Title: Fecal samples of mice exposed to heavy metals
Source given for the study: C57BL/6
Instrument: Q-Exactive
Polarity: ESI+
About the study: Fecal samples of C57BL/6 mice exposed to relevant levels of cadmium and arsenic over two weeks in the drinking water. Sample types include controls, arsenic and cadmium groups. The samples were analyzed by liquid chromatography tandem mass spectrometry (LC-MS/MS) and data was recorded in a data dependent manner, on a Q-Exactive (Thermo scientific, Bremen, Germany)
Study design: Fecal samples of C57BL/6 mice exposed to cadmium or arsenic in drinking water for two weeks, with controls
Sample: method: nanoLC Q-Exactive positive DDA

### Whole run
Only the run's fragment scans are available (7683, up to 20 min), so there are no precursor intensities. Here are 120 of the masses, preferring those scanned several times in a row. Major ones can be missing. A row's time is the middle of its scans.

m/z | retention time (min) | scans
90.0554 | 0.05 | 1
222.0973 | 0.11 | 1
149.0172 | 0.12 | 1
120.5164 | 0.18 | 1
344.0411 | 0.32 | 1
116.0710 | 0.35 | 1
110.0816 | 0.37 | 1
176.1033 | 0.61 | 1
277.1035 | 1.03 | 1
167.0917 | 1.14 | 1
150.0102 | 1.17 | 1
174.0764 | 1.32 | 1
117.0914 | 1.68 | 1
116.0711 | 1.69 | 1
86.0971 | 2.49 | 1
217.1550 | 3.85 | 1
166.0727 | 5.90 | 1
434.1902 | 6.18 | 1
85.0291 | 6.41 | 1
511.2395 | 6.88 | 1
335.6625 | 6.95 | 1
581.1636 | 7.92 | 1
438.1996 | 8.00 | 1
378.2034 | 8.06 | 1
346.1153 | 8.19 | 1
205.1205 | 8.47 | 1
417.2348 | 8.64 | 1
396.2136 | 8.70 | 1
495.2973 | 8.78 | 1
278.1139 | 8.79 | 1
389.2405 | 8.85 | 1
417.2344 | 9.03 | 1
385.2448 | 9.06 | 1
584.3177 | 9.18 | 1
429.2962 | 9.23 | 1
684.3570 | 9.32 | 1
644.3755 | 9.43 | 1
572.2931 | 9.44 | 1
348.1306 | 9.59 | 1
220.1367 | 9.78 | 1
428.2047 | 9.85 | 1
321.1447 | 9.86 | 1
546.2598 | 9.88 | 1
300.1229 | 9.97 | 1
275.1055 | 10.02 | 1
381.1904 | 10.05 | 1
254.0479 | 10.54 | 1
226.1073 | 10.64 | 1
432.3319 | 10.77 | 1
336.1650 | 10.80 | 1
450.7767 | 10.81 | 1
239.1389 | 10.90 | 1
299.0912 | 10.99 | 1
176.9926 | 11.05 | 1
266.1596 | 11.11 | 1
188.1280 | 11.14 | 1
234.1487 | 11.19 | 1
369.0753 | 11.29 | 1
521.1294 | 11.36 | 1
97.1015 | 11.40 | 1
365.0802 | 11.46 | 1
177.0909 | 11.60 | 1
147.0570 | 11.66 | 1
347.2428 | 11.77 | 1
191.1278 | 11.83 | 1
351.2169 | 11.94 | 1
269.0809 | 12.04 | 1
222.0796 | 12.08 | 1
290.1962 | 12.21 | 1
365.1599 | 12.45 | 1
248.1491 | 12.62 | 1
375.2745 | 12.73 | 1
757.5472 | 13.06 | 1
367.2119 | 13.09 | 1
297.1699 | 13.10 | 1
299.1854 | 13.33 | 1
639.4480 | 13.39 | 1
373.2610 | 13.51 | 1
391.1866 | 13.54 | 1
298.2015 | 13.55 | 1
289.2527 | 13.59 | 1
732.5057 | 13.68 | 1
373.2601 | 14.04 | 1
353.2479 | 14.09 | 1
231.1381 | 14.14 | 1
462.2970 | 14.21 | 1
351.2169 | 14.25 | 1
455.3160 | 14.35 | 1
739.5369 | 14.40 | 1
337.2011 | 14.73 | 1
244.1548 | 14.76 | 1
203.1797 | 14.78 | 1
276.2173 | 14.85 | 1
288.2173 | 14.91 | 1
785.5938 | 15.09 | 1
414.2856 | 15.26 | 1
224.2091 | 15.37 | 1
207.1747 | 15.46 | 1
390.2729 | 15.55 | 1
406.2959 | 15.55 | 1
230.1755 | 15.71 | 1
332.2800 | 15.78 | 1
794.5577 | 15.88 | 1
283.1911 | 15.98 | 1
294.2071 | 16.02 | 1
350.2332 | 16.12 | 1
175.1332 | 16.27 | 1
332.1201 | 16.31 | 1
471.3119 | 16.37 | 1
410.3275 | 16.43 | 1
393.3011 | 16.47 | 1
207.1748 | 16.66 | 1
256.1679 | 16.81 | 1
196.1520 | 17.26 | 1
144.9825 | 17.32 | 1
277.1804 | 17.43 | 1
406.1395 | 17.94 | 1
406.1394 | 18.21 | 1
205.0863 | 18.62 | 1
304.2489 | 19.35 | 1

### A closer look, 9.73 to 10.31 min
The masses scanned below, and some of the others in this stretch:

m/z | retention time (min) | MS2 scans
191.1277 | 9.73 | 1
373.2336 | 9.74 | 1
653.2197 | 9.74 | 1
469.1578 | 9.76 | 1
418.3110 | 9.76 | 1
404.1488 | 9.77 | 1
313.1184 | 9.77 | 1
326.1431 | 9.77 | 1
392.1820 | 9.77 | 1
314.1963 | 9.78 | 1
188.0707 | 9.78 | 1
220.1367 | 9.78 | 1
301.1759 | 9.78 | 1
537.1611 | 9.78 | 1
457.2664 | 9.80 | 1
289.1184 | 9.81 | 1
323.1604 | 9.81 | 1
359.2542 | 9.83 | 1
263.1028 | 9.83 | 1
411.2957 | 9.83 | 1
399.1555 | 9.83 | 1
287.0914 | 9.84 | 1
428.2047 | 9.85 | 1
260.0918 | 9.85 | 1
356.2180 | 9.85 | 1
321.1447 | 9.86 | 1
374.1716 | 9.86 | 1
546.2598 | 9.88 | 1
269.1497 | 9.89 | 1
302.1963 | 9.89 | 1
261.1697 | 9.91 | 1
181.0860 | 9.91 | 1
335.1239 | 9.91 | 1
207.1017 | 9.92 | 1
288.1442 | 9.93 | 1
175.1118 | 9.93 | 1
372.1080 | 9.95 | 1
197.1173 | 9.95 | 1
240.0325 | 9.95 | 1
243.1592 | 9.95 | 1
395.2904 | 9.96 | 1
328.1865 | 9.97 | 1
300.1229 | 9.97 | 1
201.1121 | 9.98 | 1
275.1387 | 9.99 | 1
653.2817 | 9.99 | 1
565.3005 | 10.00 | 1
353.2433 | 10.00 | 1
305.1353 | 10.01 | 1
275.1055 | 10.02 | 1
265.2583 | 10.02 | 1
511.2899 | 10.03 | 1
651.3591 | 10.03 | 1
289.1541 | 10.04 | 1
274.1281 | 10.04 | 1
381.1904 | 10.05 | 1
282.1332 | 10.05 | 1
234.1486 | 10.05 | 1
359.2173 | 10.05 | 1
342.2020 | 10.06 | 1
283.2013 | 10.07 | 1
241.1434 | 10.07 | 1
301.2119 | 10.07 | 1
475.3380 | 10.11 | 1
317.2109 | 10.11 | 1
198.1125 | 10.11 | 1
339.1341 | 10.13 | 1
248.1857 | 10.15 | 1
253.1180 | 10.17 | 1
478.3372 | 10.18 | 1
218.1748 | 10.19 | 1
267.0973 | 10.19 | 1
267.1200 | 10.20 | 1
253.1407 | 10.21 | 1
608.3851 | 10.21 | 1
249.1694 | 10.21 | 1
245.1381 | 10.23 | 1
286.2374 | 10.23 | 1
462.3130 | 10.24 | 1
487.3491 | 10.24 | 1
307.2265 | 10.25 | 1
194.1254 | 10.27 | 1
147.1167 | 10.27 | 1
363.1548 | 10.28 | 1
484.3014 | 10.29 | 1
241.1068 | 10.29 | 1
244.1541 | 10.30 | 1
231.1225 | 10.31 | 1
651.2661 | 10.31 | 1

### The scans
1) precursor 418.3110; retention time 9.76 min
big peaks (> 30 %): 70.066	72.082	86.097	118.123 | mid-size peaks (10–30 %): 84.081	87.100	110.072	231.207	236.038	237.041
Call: Ion C20H41N4O5+, likely [M+H]+ of C20H40N4O5; structure open. The selected precursor is its M+1 isotope peak. Estimated probability 0.80.

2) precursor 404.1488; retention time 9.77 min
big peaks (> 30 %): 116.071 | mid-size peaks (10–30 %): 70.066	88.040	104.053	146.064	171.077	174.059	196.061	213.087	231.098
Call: Peaks explained: 231.098 C9H15N2O5+, 196.061 C9H10NO4+, 174.059 C7H12NO2S+, 146.064 C6H12NOS+, 116.071 C5H10NO2+, 70.066 C4H8N+. Ion C16H26N3O7S+, likely [M+H]+ of C16H25N3O7S; structure open. Estimated probability 1.00.
Chance of each structure for C16H25N3O7S [M+H]+:
  CSCCC(NC(C)=O)C(=O)NC(CC(=O)O)C(=O)N1CCCC1C(=O)O (in silico) (0.22)
  something else (0.78)

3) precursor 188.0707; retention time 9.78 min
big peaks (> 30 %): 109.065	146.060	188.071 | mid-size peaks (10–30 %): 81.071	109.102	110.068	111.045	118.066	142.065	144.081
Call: Ion formula C11H10NO2+; adduct and structure open. May be an in-source fragment. Estimated probability 0.99.

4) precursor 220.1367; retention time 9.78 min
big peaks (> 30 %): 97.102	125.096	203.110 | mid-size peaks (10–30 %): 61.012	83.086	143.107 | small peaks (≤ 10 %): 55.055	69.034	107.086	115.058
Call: Assigned product ions: 203.110 C10H19O2S+, 143.107 C8H15O2+, 125.096 C8H13O+, 97.102 C7H13+, 83.086 C6H11+, 61.012 C2H5S+. Ion formula C10H22NO2S+; adduct and structure open. Estimated probability 0.96.

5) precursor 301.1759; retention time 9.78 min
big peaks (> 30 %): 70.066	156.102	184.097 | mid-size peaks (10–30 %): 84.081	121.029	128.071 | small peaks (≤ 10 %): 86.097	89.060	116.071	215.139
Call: Fragments: 156.102 C8H14NO2+, 70.066 C4H8N+. Ion C14H25N2O5+, likely [M+H]+ of C14H24N2O5; structure open. Estimated probability 0.78. Likely class: Carboxylic acids and derivatives.

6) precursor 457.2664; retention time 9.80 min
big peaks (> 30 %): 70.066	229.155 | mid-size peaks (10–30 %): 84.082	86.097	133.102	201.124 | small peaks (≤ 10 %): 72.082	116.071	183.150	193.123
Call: Ion formula C21H37N4O7+; adduct and structure open. Estimated probability 0.99.

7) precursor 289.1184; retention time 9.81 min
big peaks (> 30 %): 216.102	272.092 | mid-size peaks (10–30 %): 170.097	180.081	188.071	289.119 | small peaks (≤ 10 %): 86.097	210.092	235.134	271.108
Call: Ion C15H17N2O4+, likely [M+H]+ of C15H16N2O4; structure open. Estimated probability 0.98.
Chance of each structure for C15H16N2O4 [M+H]+:
  O=C(O)CCC1NC(C(=O)O)Cc2c1[nH]c1ccccc21 (0.38)
  something else (0.62)

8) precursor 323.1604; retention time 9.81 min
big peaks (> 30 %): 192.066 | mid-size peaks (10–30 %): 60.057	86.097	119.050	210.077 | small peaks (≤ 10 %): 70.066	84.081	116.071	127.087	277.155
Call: Ion C16H23N2O5+, likely [M+H]+ of C16H22N2O5; structure open. Estimated probability 0.97.

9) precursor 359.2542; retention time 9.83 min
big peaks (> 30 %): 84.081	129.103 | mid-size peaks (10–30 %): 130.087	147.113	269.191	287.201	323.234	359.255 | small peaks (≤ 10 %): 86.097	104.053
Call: Fragment formulas: 323.234 C18H31N2O3+, 147.113 C6H15N2O2+, 130.087 C6H12NO2+, 129.103 C6H13N2O+, 86.097 C5H12N+, 84.081 C5H10N+. Ion C18H35N2O5+, likely [M+H]+ of C18H34N2O5; structure open. Estimated probability 0.89.
Chance of each structure for C18H34N2O5 [M+H]+:
  NCCCCC(NC(=O)CCCCCCCCCCC(=O)O)C(=O)O (in silico) (0.13)
  something else (0.87)

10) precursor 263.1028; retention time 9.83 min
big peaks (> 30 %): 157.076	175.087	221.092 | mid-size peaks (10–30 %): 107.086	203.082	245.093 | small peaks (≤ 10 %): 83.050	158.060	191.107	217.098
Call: Ion C13H15N2O4+, likely [M+H]+ of C13H14N2O4; structure open. Estimated probability 0.94. Likely class: Indoles and derivatives.
Chance of each structure for C13H14N2O4 [M+H]+:
  CC(=O)N1C(C(=O)O)CC2(O)c3ccccc3NC12 (0.40)
  2-acetamido-3-(2-oxo-1,3-dihydroindol-3-yl)propanoic acid, CC(=O)NC(CC1C(=O)Nc2ccccc21)C(=O)O (0.16)
  something else (0.44)

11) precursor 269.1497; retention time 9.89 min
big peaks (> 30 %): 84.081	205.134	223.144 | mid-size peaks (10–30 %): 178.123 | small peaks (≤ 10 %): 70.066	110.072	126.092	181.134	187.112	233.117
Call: Peaks explained: 223.144 C12H19N2O2+, 205.134 C12H17N2O+, 181.134 C10H17N2O+, 178.123 C11H16NO+, 126.092 C7H12NO+, 84.081 C5H10N+. Ion C13H21N2O4+, likely [M+H]+ of C13H20N2O4; structure open. Estimated probability 0.92. Likely class: Carboxylic acids and derivatives.

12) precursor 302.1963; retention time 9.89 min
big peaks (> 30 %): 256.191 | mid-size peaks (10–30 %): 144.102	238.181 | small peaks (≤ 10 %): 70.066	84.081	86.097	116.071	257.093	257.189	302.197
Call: Assigned product ions: 256.191 C14H26NO3+, 144.102 C7H14NO2+. Ion C15H28NO5+, likely [M+H]+ of C15H27NO5; structure open. Estimated probability 0.80.

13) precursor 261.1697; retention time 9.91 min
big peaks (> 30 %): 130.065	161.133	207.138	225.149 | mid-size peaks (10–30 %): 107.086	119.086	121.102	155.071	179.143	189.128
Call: Assigned ions: 225.149 C13H21O3+, 207.138 C13H19O2+, 161.133 C12H17+, 119.086 C9H11+. Ion C13H25O5+, likely [M+H]+ of C13H24O5; structure open. Estimated probability 0.99.

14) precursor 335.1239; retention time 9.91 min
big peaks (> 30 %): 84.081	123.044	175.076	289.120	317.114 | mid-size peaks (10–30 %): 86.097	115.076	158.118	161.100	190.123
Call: Best ion formula, uncertain: C16H19N2O6+. Estimated probability 0.77.

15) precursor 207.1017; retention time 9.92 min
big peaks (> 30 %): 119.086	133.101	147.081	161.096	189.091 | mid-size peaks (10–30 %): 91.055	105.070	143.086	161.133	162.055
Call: Peaks explained: 189.091 C12H13O2+, 161.096 C11H13O+, 119.086 C9H11+. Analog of Terrecyclic Acid (C=C1C(=O)CC2C3CCC(C(=O)O)C12CC3(C)C); mass difference -42.0470, -C3H6. Formula C12H14O3, [M+H]+. The formula is firmer than the structure.

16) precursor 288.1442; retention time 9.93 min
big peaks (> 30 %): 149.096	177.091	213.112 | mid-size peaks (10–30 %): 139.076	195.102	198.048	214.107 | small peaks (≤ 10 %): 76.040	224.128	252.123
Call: Ion C13H22NO6+, likely [M+H]+ of C13H21NO6; structure open. Estimated probability 0.94. Likely class: Carboxylic acids and derivatives.

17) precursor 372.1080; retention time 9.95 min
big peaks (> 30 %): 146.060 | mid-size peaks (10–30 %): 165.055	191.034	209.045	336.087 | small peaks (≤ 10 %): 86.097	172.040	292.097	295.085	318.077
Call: Fragment formulas: 336.087 C19H14NO5+, 292.097 C18H14NO3+, 209.045 C10H9O5+, 191.034 C10H7O4+, 165.055 C9H9O3+, 146.060 C9H8NO+. Ion C19H18NO7+, likely [M+H]+ of C19H17NO7; structure open. Estimated probability 0.80.

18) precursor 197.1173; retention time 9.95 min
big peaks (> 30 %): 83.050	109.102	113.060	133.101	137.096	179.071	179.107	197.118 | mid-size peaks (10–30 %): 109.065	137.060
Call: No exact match. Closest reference: 3-hydroxy-4-decenoic acid, CCCCCC=CC(O)CC(=O)O ([M+H-H2O]+ 169.1223), shifted by +27.9949 (+CO). That gives C11H17O3+. The scaffold is a hypothesis.

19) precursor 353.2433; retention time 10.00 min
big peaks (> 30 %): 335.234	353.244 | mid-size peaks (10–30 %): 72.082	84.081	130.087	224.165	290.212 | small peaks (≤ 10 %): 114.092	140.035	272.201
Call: Fragment formulas: 335.234 C19H31N2O3+, 130.087 C6H12NO2+, 84.081 C5H10N+. Ion C19H33N2O4+, likely [M+H]+ of C19H32N2O4; structure open. Estimated probability 0.70.
Chance of each structure for C19H32N2O4 [M+H]+:
  CC(C)CC(=NCCCCC(N)C(=O)O)C1=C(O)CC(C)(C)CC1=O (0.12)
  something else (0.88)

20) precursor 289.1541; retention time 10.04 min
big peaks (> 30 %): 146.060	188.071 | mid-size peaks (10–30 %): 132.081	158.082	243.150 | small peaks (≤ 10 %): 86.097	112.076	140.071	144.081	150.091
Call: Assigned product ions: 243.150 C15H19N2O+, 188.071 C11H10NO2+, 158.082 C7H12NO3+, 146.060 C9H8NO+, 144.081 C10H10N+, 132.081 C9H10N+. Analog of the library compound (CC(O)CNC(Cc1c[nH]c2ccccc12)C(=O)O); mass difference +26.0157, +C2H2. So [M+H]+ of C16H20N2O3. Likely change: C2H2 more (two carbons and a double bond). The link is tentative.

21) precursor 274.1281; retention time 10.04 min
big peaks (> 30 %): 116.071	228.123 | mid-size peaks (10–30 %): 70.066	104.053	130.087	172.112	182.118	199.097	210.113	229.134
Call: Assigned product ions: 228.123 C11H18NO4+, 116.071 C5H10NO2+. Ion C12H20NO6+, likely [M+H]+ of C12H19NO6; structure open. Estimated probability 0.97. Likely class: Carboxylic acids and derivatives.

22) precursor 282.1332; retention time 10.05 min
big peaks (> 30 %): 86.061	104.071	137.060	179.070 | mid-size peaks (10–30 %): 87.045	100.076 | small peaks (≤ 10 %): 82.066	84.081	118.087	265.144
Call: Assigned product ions: 179.070 C10H11O3+, 137.060 C8H9O2+, 104.071 C4H10NO2+, 100.076 C5H10NO+, 87.045 C4H7O2+, 86.061 C4H8NO+. Ion C14H20NO5+, likely [M+H]+ of C14H19NO5; structure open. Estimated probability 0.96.
Chance of each structure for C14H19NO5 [M+H]+:
  COc1cc(CCC(=O)NCCCC(=O)O)ccc1O (0.48)
  something else (0.52)

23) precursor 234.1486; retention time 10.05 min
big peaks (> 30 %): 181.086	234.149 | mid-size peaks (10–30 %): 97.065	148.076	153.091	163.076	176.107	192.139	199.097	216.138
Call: Mass differences fit H2O to 216.138, C2H2O to 192.139. Assigned ions: 216.138 C14H18NO+, 192.139 C12H18NO+, 176.107 C11H14NO+. Best ion formula, uncertain: C14H20NO2+. Estimated probability 0.77.

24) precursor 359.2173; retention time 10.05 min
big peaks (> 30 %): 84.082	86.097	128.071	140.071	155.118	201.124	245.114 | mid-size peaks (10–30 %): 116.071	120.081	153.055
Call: Assigned product ions: 245.114 C10H17N2O5+, 155.118 C8H15N2O+, 86.097 C5H12N+, 84.082 C5H10N+. Ion C17H31N2O6+, likely [M+H]+ of C17H30N2O6; structure open. Estimated probability 0.93.

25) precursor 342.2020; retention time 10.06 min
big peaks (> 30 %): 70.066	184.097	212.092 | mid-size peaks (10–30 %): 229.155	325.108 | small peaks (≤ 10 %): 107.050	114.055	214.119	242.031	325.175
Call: Ion C16H28N3O5+, likely [M+H]+ of C16H27N3O5; structure open. Estimated probability 0.97.

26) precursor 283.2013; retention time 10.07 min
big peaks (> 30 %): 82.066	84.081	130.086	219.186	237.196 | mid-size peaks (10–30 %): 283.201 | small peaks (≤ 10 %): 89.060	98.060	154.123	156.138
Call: Fragments: 237.196 C14H25N2O+, 219.186 C14H23N2+, 84.081 C5H10N+, 82.066 C5H8N+. Ion formula C15H27N2O3+; adduct and structure open. Estimated probability 0.96. Likely class: Carboxylic acids and derivatives.

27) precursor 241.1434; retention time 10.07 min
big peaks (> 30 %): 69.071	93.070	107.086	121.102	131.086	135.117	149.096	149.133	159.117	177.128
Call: Assigned ions: 149.096 C10H13O+, 121.102 C9H13+, 107.086 C8H11+. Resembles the [M+H]+ spectrum of Protolichesterinic acid (C=C1C(=O)OC(CCCCCCCCCCCCC)C1C(=O)O, m/z 325.2373); the precursor differs by -C6H12. Formula C13H20O4, [M+H]+. The scaffold is a hypothesis.

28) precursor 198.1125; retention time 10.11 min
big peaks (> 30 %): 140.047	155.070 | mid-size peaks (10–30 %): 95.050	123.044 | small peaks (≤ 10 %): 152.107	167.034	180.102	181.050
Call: Fragments: 155.070 C8H11O3+, 123.044 C7H7O2+, 95.050 C6H7O+. Ion formula C10H16NO3+; adduct and structure open. Estimated probability 1.00.

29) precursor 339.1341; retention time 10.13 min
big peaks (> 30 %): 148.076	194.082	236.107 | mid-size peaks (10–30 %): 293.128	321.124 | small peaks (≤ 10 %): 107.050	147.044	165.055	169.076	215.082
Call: Ion C19H19N2O4+, likely [M+H]+ of C19H18N2O4; structure open. Estimated probability 0.87.
Chance of each structure for C19H18N2O4 [M+H]+:
  O=C(CNC(Cc1ccc(O)cc1)C(=O)O)c1c[nH]c2ccccc12 (in silico) (0.11)
  something else (0.89)

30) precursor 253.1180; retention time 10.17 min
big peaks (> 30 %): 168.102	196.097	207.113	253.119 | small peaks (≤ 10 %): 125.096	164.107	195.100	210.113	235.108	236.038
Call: Ion C12H17N2O4+, likely [M+H]+ of C12H16N2O4; structure open. Estimated probability 0.96. Likely class: Carboxylic acids and derivatives.
Chance of each structure for C12H16N2O4 [M+H]+:
  CCCCc1cnc(C(=O)NCC(=O)O)c(O)c1 (in silico) (0.11)
  CC(O)CCc1ccc(C(=O)NCC(=O)O)nc1 (in silico) (0.03)
  something else (0.86)

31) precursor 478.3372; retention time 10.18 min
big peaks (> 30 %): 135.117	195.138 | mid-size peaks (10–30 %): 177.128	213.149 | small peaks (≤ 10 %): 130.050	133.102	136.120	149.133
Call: Best ion formula, uncertain: C24H48NO8+. Estimated probability 0.61.

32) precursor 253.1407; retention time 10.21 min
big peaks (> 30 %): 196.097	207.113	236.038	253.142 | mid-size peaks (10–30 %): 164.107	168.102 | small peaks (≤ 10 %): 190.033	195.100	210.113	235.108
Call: Best ion formula, uncertain: C12H22NaO4+. A better scan would help confirm this. Much of the strong signal is not assigned to this ion.

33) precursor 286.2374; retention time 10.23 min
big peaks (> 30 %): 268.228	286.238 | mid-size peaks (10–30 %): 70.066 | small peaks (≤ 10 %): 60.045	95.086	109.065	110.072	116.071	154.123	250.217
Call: Assigned ions: 268.228 C16H30NO2+, 154.123 C9H16NO+, 116.071 C5H10NO2+, 70.066 C4H8N+. Ion C16H32NO3+, likely [M+H]+ of C16H31NO3; structure open. Estimated probability 0.71.

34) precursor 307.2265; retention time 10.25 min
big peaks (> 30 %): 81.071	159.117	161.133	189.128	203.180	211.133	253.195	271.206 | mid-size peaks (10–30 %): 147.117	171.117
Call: Assigned ions: 271.206 C19H27O+, 253.195 C19H25+, 203.180 C15H23+. Ion C19H31O3+, likely [M+H]+ of C19H30O3; structure open. Estimated probability 0.92.

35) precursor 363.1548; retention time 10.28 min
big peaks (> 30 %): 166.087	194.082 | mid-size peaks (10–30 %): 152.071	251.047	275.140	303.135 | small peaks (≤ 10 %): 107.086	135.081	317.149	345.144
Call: Fragment formulas: 303.135 C16H19N2O4+, 194.082 C10H12NO3+, 166.087 C9H12NO2+, 152.071 C8H10NO2+. Best ion formula, uncertain: C18H23N2O6+. Estimated probability 0.50.

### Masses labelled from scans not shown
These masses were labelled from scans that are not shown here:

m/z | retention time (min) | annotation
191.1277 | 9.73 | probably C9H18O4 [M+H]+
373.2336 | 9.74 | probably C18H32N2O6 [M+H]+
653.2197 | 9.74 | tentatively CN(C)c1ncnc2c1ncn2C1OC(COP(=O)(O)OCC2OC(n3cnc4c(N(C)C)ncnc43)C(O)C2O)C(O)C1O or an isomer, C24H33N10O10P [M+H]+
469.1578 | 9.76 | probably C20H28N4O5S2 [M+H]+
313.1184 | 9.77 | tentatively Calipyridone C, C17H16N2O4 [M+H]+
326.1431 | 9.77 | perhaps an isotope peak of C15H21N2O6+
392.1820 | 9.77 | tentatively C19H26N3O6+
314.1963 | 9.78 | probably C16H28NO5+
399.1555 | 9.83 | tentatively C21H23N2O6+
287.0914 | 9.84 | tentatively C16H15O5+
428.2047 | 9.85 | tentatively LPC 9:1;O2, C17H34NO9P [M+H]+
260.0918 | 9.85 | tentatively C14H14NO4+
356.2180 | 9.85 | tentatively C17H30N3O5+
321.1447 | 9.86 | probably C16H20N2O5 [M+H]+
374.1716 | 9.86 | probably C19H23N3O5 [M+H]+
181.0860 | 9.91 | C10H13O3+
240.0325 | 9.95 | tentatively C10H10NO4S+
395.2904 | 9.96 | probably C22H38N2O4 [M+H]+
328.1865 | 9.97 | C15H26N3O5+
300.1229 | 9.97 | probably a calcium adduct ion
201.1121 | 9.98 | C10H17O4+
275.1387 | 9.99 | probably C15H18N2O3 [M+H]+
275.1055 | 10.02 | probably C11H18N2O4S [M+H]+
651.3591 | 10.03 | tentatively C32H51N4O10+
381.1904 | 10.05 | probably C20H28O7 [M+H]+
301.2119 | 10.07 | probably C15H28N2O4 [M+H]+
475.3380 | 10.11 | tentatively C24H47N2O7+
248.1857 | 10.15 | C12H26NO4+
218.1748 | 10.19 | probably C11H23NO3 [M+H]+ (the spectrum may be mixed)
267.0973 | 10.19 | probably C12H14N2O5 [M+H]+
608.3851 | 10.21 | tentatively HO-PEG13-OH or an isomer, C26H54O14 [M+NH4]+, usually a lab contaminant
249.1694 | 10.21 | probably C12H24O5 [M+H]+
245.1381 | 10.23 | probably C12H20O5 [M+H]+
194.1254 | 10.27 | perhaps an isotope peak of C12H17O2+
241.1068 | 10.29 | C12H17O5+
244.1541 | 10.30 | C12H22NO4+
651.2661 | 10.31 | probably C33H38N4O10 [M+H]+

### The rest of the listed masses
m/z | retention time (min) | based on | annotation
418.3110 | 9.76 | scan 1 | perhaps an isotope peak of C20H41N4O5+
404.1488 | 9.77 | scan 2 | probably C16H25N3O7S [M+H]+
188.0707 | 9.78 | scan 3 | C11H10NO2+
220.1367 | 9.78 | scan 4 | C10H22NO2S+
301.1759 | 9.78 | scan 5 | probably C14H24N2O5 [M+H]+
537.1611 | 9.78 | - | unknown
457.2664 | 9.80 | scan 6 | C21H37N4O7+
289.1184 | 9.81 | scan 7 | probably C15H16N2O4 [M+H]+
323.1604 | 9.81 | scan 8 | probably C16H22N2O5 [M+H]+
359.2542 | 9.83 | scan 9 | probably C18H34N2O5 [M+H]+
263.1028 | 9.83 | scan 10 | probably C13H14N2O4 [M+H]+
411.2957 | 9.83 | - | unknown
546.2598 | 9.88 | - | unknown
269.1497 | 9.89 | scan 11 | probably C13H20N2O4 [M+H]+
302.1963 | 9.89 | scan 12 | probably C15H27NO5 [M+H]+
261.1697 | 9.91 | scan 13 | probably C13H24O5 [M+H]+
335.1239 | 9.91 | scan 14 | tentatively C16H19N2O6+
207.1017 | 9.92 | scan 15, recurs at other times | probably C12H14O3 [M+H]+ (perhaps background, or a peak's tail)
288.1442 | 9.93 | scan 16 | probably C13H21NO6 [M+H]+
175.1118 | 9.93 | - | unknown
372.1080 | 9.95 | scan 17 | probably C19H17NO7 [M+H]+
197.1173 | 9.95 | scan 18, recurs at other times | C11H17O3+ (perhaps background, or a peak's tail)
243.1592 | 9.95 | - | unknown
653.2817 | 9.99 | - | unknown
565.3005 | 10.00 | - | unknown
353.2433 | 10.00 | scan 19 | probably C19H32N2O4 [M+H]+
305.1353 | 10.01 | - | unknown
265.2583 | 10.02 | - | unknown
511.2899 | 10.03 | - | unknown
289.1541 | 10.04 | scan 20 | probably C16H20N2O3 [M+H]+
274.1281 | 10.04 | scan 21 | probably C12H19NO6 [M+H]+
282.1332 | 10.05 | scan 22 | probably C14H19NO5 [M+H]+
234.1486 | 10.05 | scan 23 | tentatively C14H20NO2+
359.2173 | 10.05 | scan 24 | probably C17H30N2O6 [M+H]+
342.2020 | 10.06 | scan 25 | probably C16H27N3O5 [M+H]+
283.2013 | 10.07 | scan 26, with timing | probably [M+H-H2O]+ of the molecule that gives 301.2119 (C15H28N2O4)
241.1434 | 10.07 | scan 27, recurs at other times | probably C13H20O4 [M+H]+ (perhaps background, or a peak's tail)
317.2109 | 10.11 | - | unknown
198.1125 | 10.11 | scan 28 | C10H16NO3+
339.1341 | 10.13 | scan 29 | probably C19H18N2O4 [M+H]+
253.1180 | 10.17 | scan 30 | probably C12H16N2O4 [M+H]+
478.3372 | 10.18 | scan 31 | tentatively C24H48NO8+
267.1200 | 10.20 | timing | probably [M+Na]+ of the molecule that gives 245.1381 (C12H20O5)
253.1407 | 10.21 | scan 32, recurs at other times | tentatively C12H22NaO4+ (the spectrum may be mixed) (perhaps background, or a peak's tail)
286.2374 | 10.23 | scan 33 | probably C16H31NO3 [M+H]+
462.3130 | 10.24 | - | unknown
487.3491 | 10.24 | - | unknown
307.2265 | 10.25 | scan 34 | probably C19H30O3 [M+H]+
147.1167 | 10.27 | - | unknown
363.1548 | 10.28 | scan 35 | tentatively C18H23N2O6+
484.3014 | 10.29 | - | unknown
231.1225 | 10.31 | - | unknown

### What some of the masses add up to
- At 10.07 min, 2 masses probably come from one molecule, C15H28N2O4: 301.2119 [M+H]+ and 283.2013 [M+H-H2O]+.
- At 10.23 min, 2 masses probably come from one molecule, C12H20O5: 245.1381 [M+H]+ and 267.1200 [M+Na]+.